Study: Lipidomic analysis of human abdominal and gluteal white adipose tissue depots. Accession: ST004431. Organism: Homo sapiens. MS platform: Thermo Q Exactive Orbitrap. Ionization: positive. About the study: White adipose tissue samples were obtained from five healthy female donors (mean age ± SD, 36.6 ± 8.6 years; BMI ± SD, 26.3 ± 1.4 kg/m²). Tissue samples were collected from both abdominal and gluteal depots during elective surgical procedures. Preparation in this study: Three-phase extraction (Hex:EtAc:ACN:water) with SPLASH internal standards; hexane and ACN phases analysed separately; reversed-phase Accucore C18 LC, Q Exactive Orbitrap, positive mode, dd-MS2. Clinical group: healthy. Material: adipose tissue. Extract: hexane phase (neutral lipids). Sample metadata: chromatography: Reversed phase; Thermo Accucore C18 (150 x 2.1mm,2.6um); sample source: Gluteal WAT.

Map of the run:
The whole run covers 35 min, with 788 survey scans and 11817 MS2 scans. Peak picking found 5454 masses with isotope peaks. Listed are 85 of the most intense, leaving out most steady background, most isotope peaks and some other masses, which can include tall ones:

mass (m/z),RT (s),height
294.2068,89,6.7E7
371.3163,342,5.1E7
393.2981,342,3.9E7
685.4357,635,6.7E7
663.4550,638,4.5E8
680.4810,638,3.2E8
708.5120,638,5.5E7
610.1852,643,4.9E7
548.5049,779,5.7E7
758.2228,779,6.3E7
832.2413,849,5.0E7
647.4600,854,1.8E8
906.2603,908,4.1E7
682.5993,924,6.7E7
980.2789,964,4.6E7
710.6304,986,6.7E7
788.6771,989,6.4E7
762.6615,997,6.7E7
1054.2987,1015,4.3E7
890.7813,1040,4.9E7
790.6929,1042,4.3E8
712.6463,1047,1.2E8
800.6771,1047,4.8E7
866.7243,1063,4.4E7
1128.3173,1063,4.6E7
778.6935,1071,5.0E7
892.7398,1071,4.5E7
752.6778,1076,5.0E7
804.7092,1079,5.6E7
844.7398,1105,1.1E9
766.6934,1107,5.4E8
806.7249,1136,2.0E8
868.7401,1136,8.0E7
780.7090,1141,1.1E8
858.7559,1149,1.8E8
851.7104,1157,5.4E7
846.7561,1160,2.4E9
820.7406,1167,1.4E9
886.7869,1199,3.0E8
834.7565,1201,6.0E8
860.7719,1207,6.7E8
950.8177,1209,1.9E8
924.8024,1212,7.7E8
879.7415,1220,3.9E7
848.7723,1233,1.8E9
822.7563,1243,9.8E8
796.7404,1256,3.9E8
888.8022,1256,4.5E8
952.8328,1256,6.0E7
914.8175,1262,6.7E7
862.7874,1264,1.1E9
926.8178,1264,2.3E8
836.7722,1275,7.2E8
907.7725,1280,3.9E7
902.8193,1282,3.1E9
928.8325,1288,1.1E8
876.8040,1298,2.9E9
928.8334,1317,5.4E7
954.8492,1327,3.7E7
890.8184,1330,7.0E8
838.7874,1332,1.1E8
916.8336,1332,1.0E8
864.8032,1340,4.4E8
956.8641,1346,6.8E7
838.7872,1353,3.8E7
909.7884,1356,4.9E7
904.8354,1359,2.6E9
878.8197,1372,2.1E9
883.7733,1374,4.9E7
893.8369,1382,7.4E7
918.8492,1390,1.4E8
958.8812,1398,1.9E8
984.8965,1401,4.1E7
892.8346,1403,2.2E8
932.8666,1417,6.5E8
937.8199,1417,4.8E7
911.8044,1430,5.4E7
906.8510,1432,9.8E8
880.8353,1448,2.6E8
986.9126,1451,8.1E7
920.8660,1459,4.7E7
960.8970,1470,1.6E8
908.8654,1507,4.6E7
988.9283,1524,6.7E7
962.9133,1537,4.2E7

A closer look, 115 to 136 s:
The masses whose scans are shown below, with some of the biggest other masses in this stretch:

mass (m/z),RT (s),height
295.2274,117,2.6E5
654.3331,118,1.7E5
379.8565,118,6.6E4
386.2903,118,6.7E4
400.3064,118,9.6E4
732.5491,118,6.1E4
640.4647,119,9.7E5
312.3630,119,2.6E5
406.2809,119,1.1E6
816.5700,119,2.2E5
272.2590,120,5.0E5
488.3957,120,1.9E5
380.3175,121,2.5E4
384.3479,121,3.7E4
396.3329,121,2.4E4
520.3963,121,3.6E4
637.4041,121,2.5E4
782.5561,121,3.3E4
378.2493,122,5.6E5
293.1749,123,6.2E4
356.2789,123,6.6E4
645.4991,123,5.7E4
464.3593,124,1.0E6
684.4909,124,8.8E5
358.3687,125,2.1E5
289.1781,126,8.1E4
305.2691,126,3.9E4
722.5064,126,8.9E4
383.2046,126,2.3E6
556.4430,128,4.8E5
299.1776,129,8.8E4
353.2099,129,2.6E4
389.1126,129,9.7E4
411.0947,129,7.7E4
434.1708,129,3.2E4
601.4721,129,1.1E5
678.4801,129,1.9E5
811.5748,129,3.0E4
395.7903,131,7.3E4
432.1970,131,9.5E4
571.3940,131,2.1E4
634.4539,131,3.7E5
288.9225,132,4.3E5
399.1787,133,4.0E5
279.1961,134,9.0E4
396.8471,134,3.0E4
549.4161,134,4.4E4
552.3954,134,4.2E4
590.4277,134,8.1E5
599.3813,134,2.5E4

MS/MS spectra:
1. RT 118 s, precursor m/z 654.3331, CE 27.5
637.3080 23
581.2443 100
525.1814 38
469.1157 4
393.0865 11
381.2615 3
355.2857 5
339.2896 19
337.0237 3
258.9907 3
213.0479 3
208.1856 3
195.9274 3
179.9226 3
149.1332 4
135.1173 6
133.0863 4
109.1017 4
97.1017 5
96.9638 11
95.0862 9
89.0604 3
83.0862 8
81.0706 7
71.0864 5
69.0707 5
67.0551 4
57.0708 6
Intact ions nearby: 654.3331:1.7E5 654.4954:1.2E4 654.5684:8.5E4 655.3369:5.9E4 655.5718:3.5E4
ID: Best ion formula, uncertain: C33H54NO8P2+. This spectrum alone may not be enough to confirm it. Estimated probability 0.68.
Structure candidates for C33H50O8P2 [M+NH4]+, most likely first:
CC(C)(C)c1ccc(OP2(=O)OCC3(CO2)COP(=O)(Oc2ccc(C(C)(C)C)cc2C(C)(C)C)OC3)c(C(C)(C)C)c1 0.34
other 0.66
Peak assignments:
637.3080 = C33H51O8P2+ loss of NH3
581.2443 = C29H43O8P2+ loss of C4H11N
525.1814 = C25H35O8P2+
355.2857 = C21H39O4+
109.1017 = C8H13+
97.1017 = C7H13+
95.0862 = C7H11+
83.0862 = C6H11+
81.0706 = C6H9+
71.0864 = C5H11+
69.0707 = C5H9+
67.0551 = C5H7+
57.0708 = C4H9+

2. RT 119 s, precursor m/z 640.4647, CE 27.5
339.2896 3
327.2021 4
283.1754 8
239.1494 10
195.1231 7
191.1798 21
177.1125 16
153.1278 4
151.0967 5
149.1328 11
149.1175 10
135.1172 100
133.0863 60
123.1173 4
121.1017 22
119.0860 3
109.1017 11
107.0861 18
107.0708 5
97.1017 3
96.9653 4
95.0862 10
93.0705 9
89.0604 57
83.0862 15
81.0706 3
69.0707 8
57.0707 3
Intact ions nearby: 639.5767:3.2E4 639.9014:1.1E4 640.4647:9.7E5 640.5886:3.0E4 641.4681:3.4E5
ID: Best ion formula, uncertain: C32H66NO11+. This spectrum alone may not be enough to confirm it. Estimated probability 0.79.
Peak assignments:
239.1494 = C10H23O6+
195.1231 = C8H19O5+
191.1798 = C14H23+
177.1125 = C8H17O4+
153.1278 = C10H17O+
151.0967 = C6H15O4+
133.0863 = C6H13O3+
109.1017 = C8H13+
107.0861 = C8H11+
107.0708 = C4H11O3+
95.0862 = C7H11+
93.0705 = C7H9+
89.0604 = C4H9O2+
83.0862 = C6H11+
69.0707 = C5H9+

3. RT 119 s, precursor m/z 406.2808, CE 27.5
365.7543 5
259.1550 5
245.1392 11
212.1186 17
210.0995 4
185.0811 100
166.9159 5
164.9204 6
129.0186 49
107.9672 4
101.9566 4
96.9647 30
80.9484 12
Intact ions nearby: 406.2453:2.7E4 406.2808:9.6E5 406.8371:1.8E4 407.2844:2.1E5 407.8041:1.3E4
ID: [M+NH4]+ of C20H36O7; a weak lead is CCCCCCOC(=O)C(O)(CC(=O)OCCCC)CC(=O)OCCCC or something close to it. Estimated probability 0.52. Likely class: Carboxylic acids and derivatives.
Structure candidates for C20H36O7 [M+NH4]+, most likely first:
CCCCCCOC(=O)C(O)(CC(=O)OCCCC)CC(=O)OCCCC 0.41
CCCCCCOC(=O)CC(O)(CC(=O)OCCCC)C(=O)OCCCC (in silico) 0.07
other 0.52
Peak assignments:
259.1550 = C13H23O5+
245.1392 = C12H21O5+
185.0811 = C9H13O4+
129.0186 = C5H5O4+

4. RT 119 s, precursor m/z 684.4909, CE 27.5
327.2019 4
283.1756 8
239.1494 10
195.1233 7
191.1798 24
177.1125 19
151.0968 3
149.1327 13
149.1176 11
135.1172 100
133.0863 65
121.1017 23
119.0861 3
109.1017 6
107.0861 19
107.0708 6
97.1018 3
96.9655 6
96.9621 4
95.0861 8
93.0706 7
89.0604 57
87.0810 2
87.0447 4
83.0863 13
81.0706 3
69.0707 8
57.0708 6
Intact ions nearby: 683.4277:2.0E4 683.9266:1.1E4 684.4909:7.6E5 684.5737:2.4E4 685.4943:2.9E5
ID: Ion C34H70NO12+, likely [M+NH4]+ of C34H66O12; structure open. Estimated probability 0.70.
Structure candidates for C34H66O12 [M+NH4]+, most likely first:
CC(C)CC(C)(C#CC(C)(CC(C)C)OCCOCCOCCOCCOCCO)OCCOCCOCCOCCOCCO 0.35
other 0.65
Peak assignments:
283.1756 = C12H27O7+
239.1494 = C10H23O6+
195.1233 = C8H19O5+
191.1798 = C14H23+
177.1125 = C8H17O4+
133.0863 = C6H13O3+
109.1017 = C8H13+
107.0861 = C8H11+
107.0708 = C4H11O3+
95.0861 = C7H11+
93.0706 = C7H9+
89.0604 = C4H9O2+
87.0447 = C4H7O2+
83.0863 = C6H11+
69.0707 = C5H9+
57.0708 = C4H9+

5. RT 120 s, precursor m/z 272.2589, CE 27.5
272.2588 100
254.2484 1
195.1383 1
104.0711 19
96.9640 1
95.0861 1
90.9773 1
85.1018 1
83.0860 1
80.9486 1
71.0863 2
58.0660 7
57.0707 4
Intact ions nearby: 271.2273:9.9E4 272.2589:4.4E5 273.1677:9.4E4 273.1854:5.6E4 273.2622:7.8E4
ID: [M+H]+ of C16H33NO2; a weak lead is 2-(Dodecyldimethylammonio)acetate, CCCCCCCCCCCC[N+](C)(C)CC(=O)[O-] or something close to it. Estimated probability 0.69. Likely class: Carboxylic acids and derivatives.
Peak assignments:
272.2588 = C16H34NO2+ precursor
104.0711 = C4H10NO2+
71.0863 = C5H11+
58.0660 = C3H8N+
57.0707 = C4H9+

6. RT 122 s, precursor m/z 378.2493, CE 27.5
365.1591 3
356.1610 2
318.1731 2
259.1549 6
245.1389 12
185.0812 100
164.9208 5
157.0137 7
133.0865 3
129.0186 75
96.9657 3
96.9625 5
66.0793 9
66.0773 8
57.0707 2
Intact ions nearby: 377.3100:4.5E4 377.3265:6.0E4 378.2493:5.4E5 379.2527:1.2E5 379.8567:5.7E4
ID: [M+NH4]+ of C18H32O7, probably Tributyl citrate, CCCCOC(=O)CC(O)(CC(=O)OCCCC)C(=O)OCCCC. Estimated probability 0.72. Likely class: Carboxylic acids and derivatives.
Structure candidates for C18H32O7 [M+NH4]+, most likely first:
Tributyl citrate, CCCCOC(=O)CC(O)(CC(=O)OCCCC)C(=O)OCCCC 0.72
tris(2-methylpropyl) 2-hydroxypropane-1,2,3-tricarboxylate, CC(C)COC(=O)CC(O)(CC(=O)OCC(C)C)C(=O)OCC(C)C 0.05
dibutyl 2-(1-butylperoxyethenyl)-2-hydroxybutanedioate, C=C(OOCCCC)C(O)(CC(=O)OCCCC)C(=O)OCCCC 0.03
other 0.20
Peak assignments:
259.1549 = C13H23O5+
245.1389 = C12H21O5+ (piece *C(O)(CC(=O)OCCCC)C(=O)OCCCC)
185.0812 = C9H13O4+
157.0137 = C6H5O5+
129.0186 = C5H5O4+

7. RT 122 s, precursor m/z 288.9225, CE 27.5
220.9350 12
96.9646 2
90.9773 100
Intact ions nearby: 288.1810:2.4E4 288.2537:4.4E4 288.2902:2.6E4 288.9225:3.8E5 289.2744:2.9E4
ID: Reads as inorganic or metal-containing ion. A better scan would help confirm this. Estimated probability 0.78.

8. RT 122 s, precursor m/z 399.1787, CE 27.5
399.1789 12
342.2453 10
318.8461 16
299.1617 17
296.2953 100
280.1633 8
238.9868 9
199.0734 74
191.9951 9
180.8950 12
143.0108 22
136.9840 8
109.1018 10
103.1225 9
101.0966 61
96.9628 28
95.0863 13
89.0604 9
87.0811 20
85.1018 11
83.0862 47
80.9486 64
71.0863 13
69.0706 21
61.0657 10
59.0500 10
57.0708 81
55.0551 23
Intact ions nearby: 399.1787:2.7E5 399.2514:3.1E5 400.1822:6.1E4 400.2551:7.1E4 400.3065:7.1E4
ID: Ion formula C18H32KO7+; adduct and structure open. Estimated probability 0.97. Likely class: Carboxylic acids and derivatives. Another ion of the same compound would help confirm this. The spectrum may be mixed.
Peak assignments:
399.1789 = C18H32KO7+ precursor
199.0734 = C8H16KO3+
143.0108 = C4H8KO3+
109.1018 = C8H13+
101.0966 = C6H13O+
95.0863 = C7H11+
89.0604 = C4H9O2+
87.0811 = C5H11O+
85.1018 = C6H13+
83.0862 = C6H11+
71.0863 = C5H11+
69.0706 = C5H9+
61.0657 = C3H9O+
59.0500 = C3H7O+
57.0708 = C4H9+
55.0551 = C4H7+

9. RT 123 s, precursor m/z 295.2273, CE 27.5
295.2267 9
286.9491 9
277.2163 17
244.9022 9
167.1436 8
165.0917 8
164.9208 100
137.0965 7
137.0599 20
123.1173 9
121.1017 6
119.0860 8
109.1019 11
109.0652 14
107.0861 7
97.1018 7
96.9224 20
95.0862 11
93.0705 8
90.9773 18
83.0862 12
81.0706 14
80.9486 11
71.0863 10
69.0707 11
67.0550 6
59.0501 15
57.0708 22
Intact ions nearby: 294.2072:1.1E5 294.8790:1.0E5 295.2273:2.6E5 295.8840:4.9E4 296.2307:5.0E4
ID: Ion C18H31O3+, likely [M+H]+ of C18H30O3; structure open. Some main peaks are unassigned, so the spectrum may be mixed.

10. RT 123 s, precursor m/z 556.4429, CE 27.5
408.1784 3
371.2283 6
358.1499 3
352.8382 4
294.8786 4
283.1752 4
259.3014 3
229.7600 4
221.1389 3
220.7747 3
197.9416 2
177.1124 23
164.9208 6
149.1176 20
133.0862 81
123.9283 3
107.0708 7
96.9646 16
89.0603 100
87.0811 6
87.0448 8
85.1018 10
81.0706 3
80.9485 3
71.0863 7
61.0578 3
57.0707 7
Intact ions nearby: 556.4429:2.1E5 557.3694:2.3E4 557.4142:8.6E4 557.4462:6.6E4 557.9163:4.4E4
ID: [M+NH4]+ of C28H58O9; a weak lead is Octaethylene glycol monododecyl ether, CCCCCCCCCCCCOCCOCCOCCOCCOCCOCCOCCOCCO or something close to it. Estimated probability 0.68. Likely class: Organooxygen compounds.
Peak assignments:
371.2283 = C16H35O9+
177.1124 = C8H17O4+
133.0862 = C6H13O3+
107.0708 = C4H11O3+
89.0603 = C4H9O2+
87.0811 = C5H11O+
87.0448 = C4H7O2+
85.1018 = C6H13+
71.0863 = C5H11+
57.0707 = C4H9+

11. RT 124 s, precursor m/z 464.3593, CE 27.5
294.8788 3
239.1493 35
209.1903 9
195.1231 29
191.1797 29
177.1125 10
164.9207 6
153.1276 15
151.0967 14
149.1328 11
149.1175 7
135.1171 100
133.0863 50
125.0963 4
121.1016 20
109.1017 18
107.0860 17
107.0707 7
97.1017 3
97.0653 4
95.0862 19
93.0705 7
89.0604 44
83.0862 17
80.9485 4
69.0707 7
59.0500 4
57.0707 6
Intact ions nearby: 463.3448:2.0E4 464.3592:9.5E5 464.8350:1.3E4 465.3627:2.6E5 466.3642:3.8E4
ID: Best ion formula, uncertain: C24H50NO7+. This spectrum alone may not be enough to confirm it. Estimated probability 0.81.
Structure candidates for C24H46O7 [M+NH4]+, most likely first:
Tetraethylene glycol di(2-ethylhexanoate), CCCCC(CC)C(=O)OCCOCCOCCOCCOC(=O)C(CC)CCCC 0.48
2-[2-[2-(2-octanoyloxyethoxy)ethoxy]ethoxy]ethyl octanoate, CCCCCCCC(=O)OCCOCCOCCOCCOC(=O)CCCCCCC 0.03
other 0.49
Peak assignments:
239.1493 = C10H23O6+
209.1903 = C14H25O+
195.1231 = C8H19O5+
191.1797 = C14H23+
153.1276 = C10H17O+
151.0967 = C6H15O4+
109.1017 = C8H13+
107.0860 = C8H11+
107.0707 = C4H11O3+
95.0862 = C7H11+
93.0705 = C7H9+
83.0862 = C6H11+
69.0707 = C5H9+
57.0707 = C4H9+

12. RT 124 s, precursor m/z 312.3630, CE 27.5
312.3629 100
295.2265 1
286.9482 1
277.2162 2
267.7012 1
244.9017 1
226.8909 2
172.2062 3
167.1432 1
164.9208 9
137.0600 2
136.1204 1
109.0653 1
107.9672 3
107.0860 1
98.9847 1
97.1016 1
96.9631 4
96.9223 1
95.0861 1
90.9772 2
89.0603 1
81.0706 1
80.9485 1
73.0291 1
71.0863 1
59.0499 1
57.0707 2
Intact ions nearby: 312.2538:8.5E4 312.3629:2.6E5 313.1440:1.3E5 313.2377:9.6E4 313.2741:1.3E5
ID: Best ion formula, uncertain: C21H46N+. This spectrum alone may not be enough to confirm it.

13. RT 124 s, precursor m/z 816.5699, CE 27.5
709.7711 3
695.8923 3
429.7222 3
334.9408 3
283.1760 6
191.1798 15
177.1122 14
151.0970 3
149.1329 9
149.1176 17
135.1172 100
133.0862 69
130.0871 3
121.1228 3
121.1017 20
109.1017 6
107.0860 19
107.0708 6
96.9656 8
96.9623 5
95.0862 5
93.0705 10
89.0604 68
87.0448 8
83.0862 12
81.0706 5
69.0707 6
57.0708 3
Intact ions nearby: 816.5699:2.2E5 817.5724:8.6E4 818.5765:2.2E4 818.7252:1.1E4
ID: Best ion formula, uncertain: C40H82NO15+. This spectrum alone may not be enough to confirm it. Estimated probability 0.83.
Structure candidates for C40H78O15 [M+NH4]+, most likely first:
CCCCCCCC(=O)OCCOCCOCCOCCOCCOCCOCCOCCOCCOCCOCCOCCOC(=O)CCCCCCC 0.31
CCCCCCCCCC(=O)OCCOCCOCCOCCOCCOCCOCCOCCOCCOCCOCCOCCOC(=O)CCCCC 0.08
CCCCC(CC)C(=O)OCCOCCOCCOCCOCCOCCOCCOCCOCCOCCOCCOCCOC(=O)C(CC)CCCC 0.08
CCCCCCCC(=O)OCCOCCOCCOCCOCCOCCOCCOCCOCCOCCOCCOCCOC(=O)C(CC)CCCC 0.06
other 0.47
Peak assignments:
283.1760 = C12H27O7+
191.1798 = C14H23+
177.1122 = C8H17O4+
133.0862 = C6H13O3+
109.1017 = C8H13+
107.0860 = C8H11+
107.0708 = C4H11O3+
95.0862 = C7H11+
93.0705 = C7H9+
89.0604 = C4H9O2+
87.0448 = C4H7O2+
83.0862 = C6H11+
81.0706 = C6H9+
69.0707 = C5H9+

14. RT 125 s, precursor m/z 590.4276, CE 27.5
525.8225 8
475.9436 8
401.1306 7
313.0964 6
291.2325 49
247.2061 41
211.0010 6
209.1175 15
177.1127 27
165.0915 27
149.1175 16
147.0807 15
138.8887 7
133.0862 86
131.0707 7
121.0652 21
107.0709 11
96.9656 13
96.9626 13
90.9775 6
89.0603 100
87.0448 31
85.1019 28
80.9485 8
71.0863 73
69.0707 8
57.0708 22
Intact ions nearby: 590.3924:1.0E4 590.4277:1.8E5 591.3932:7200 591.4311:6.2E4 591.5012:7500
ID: [M+NH4]+ of C31H56O9; a weak lead is CCCCCCCCCc1ccc(OCCOCCOCCOCCOCCOCCOCCOCCO)cc1 or something close to it. Estimated probability 0.53. Likely class: Phenol ethers.
Structure candidates for C31H56O9 [M+NH4]+, most likely first:
CCCCCCCCCc1ccc(OCCOCCOCCOCCOCCOCCOCCOCCO)cc1 0.42
CCCCCCC(C)(C)c1ccc(OCCOCCOCCOCCOCCOCCOCCOCCO)cc1 0.07
CCC(C)CCC(CC)c1ccc(OCCOCCOCCOCCOCCOCCOCCOCCO)cc1 0.03
other 0.48
Peak assignments:
291.2325 = C19H31O2+
247.2061 = C17H27O+
209.1175 = C12H17O3+
165.0915 = C10H13O2+
147.0807 = C10H11O+
131.0707 = C6H11O3+
121.0652 = C8H9O+
107.0709 = C4H11O3+
87.0448 = C4H7O2+
85.1019 = C6H13+
71.0863 = C5H11+
69.0707 = C5H9+
57.0708 = C4H9+

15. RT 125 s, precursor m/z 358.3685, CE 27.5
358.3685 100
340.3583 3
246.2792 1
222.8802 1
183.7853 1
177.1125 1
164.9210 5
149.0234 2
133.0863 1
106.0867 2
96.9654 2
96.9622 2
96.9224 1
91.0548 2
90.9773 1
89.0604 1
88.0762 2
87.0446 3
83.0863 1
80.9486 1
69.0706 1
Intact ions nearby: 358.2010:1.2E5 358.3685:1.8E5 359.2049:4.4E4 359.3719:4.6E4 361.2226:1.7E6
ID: Ion formula C22H48NO2+; adduct and structure open. The spectrum may be mixed.

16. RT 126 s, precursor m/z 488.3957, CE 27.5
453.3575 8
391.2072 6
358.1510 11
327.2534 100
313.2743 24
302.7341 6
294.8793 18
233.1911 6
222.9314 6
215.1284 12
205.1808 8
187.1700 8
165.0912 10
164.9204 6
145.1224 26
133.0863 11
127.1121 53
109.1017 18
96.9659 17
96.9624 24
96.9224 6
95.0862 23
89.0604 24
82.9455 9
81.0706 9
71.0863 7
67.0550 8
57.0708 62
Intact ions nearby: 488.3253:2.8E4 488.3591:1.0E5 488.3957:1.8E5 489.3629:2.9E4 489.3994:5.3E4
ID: Ion C27H54NO6+, likely [M+NH4]+ of C27H50O6; structure open. Estimated probability 1.00.
Peak assignments:
327.2534 = C19H35O4+
313.2743 = C19H37O3+
233.1911 = C16H25O+
215.1284 = C11H19O4+
205.1808 = C11H25O3+
187.1700 = C11H23O2+
165.0912 = C10H13O2+
145.1224 = C8H17O2+
127.1121 = C8H15O+
109.1017 = C8H13+
95.0862 = C7H11+
81.0706 = C6H9+
71.0863 = C5H11+
67.0550 = C5H7+
57.0708 = C4H9+

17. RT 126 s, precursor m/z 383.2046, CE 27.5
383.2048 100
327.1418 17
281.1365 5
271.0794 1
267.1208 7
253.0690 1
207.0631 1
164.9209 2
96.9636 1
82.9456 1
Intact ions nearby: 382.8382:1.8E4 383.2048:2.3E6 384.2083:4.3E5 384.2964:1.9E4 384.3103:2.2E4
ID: [M+Na]+ of C18H32O7, probably Tributyl citrate, CCCCOC(=O)CC(O)(CC(=O)OCCCC)C(=O)OCCCC. Estimated probability 0.88. Likely class: Carboxylic acids and derivatives.
Structure candidates for C18H32O7 [M+Na]+, most likely first:
Tributyl citrate, CCCCOC(=O)CC(O)(CC(=O)OCCCC)C(=O)OCCCC 0.88
tris(2-methylpropyl) 2-hydroxypropane-1,2,3-tricarboxylate, CC(C)COC(=O)CC(O)(CC(=O)OCC(C)C)C(=O)OCC(C)C 0.06
other 0.06
Peak assignments:
383.2048 = C18H32NaO7+ precursor
327.1418 = C14H24NaO7+ loss of C4H8
281.1365 = C13H22NaO5+
267.1208 = C12H20NaO5+
207.0631 = C9H12NaO4+

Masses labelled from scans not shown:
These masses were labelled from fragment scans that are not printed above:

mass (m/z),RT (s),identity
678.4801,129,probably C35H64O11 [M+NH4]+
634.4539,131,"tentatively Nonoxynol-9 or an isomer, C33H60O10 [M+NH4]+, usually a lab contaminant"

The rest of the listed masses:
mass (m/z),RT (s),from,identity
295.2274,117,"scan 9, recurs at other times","probably C18H30O3 [M+H]+ (the spectrum may be mixed) (perhaps background, or a peak's tail)"
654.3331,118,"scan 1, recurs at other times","tentatively C33H54NO8P2+ (perhaps background, or a peak's tail)"
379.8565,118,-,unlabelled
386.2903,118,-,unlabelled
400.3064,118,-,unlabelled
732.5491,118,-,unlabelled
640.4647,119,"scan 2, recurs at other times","tentatively C32H66NO11+ (perhaps background, or a peak's tail)"
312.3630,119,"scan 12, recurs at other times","tentatively C21H46N+ (perhaps background, or a peak's tail)"
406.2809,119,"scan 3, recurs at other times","tentatively CCCCCCOC(=O)C(O)(CC(=O)OCCCC)CC(=O)OCCCC or an isomer, C20H36O7 [M+NH4]+, usually a lab contaminant (perhaps background, or a peak's tail)"
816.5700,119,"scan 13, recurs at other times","tentatively C40H82NO15+ (perhaps background, or a peak's tail)"
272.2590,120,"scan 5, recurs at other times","tentatively 2-(Dodecyldimethylammonio)acetate or an isomer, C16H33NO2 [M+H]+, usually a lab contaminant (perhaps background, or a peak's tail)"
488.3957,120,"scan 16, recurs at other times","probably C27H50O6 [M+NH4]+ (perhaps background, or a peak's tail)"
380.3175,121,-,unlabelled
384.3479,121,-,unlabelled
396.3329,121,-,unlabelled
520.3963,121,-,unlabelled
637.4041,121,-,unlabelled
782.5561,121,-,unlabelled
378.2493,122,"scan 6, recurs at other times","likely Tributyl citrate, C18H32O7 [M+NH4]+, usually a lab contaminant (perhaps background, or a peak's tail)"
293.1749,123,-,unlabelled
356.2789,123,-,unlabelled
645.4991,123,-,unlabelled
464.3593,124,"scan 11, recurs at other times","tentatively C24H50NO7+ (perhaps background, or a peak's tail)"
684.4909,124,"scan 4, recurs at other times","probably C34H66O12 [M+NH4]+ (perhaps background, or a peak's tail)"
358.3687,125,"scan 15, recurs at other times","probably C22H48NO2+ (the spectrum may be mixed) (perhaps background, or a peak's tail)"
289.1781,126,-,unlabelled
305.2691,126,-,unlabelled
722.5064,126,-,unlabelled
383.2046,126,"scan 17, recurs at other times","likely Tributyl citrate, C18H32O7 [M+Na]+, usually a lab contaminant (perhaps background, or a peak's tail)"
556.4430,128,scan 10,"tentatively Octaethylene glycol monododecyl ether or an isomer, C28H58O9 [M+NH4]+, usually a lab contaminant"
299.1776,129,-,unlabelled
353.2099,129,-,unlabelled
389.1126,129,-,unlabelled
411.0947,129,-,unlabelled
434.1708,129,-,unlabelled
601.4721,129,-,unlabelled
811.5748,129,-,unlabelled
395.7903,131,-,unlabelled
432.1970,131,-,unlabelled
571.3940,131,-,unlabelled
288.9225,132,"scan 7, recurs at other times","probably an inorganic or metal-containing ion (perhaps background, or a peak's tail)"
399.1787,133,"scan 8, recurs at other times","probably C18H32KO7+ (the spectrum may be mixed) (perhaps background, or a peak's tail)"
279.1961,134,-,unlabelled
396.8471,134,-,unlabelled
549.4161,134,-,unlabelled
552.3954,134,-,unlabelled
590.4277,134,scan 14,"tentatively CCCCCCCCCc1ccc(OCCOCCOCCOCCOCCOCCOCCOCCO)cc1 or an isomer, C31H56O9 [M+NH4]+, usually a lab contaminant"
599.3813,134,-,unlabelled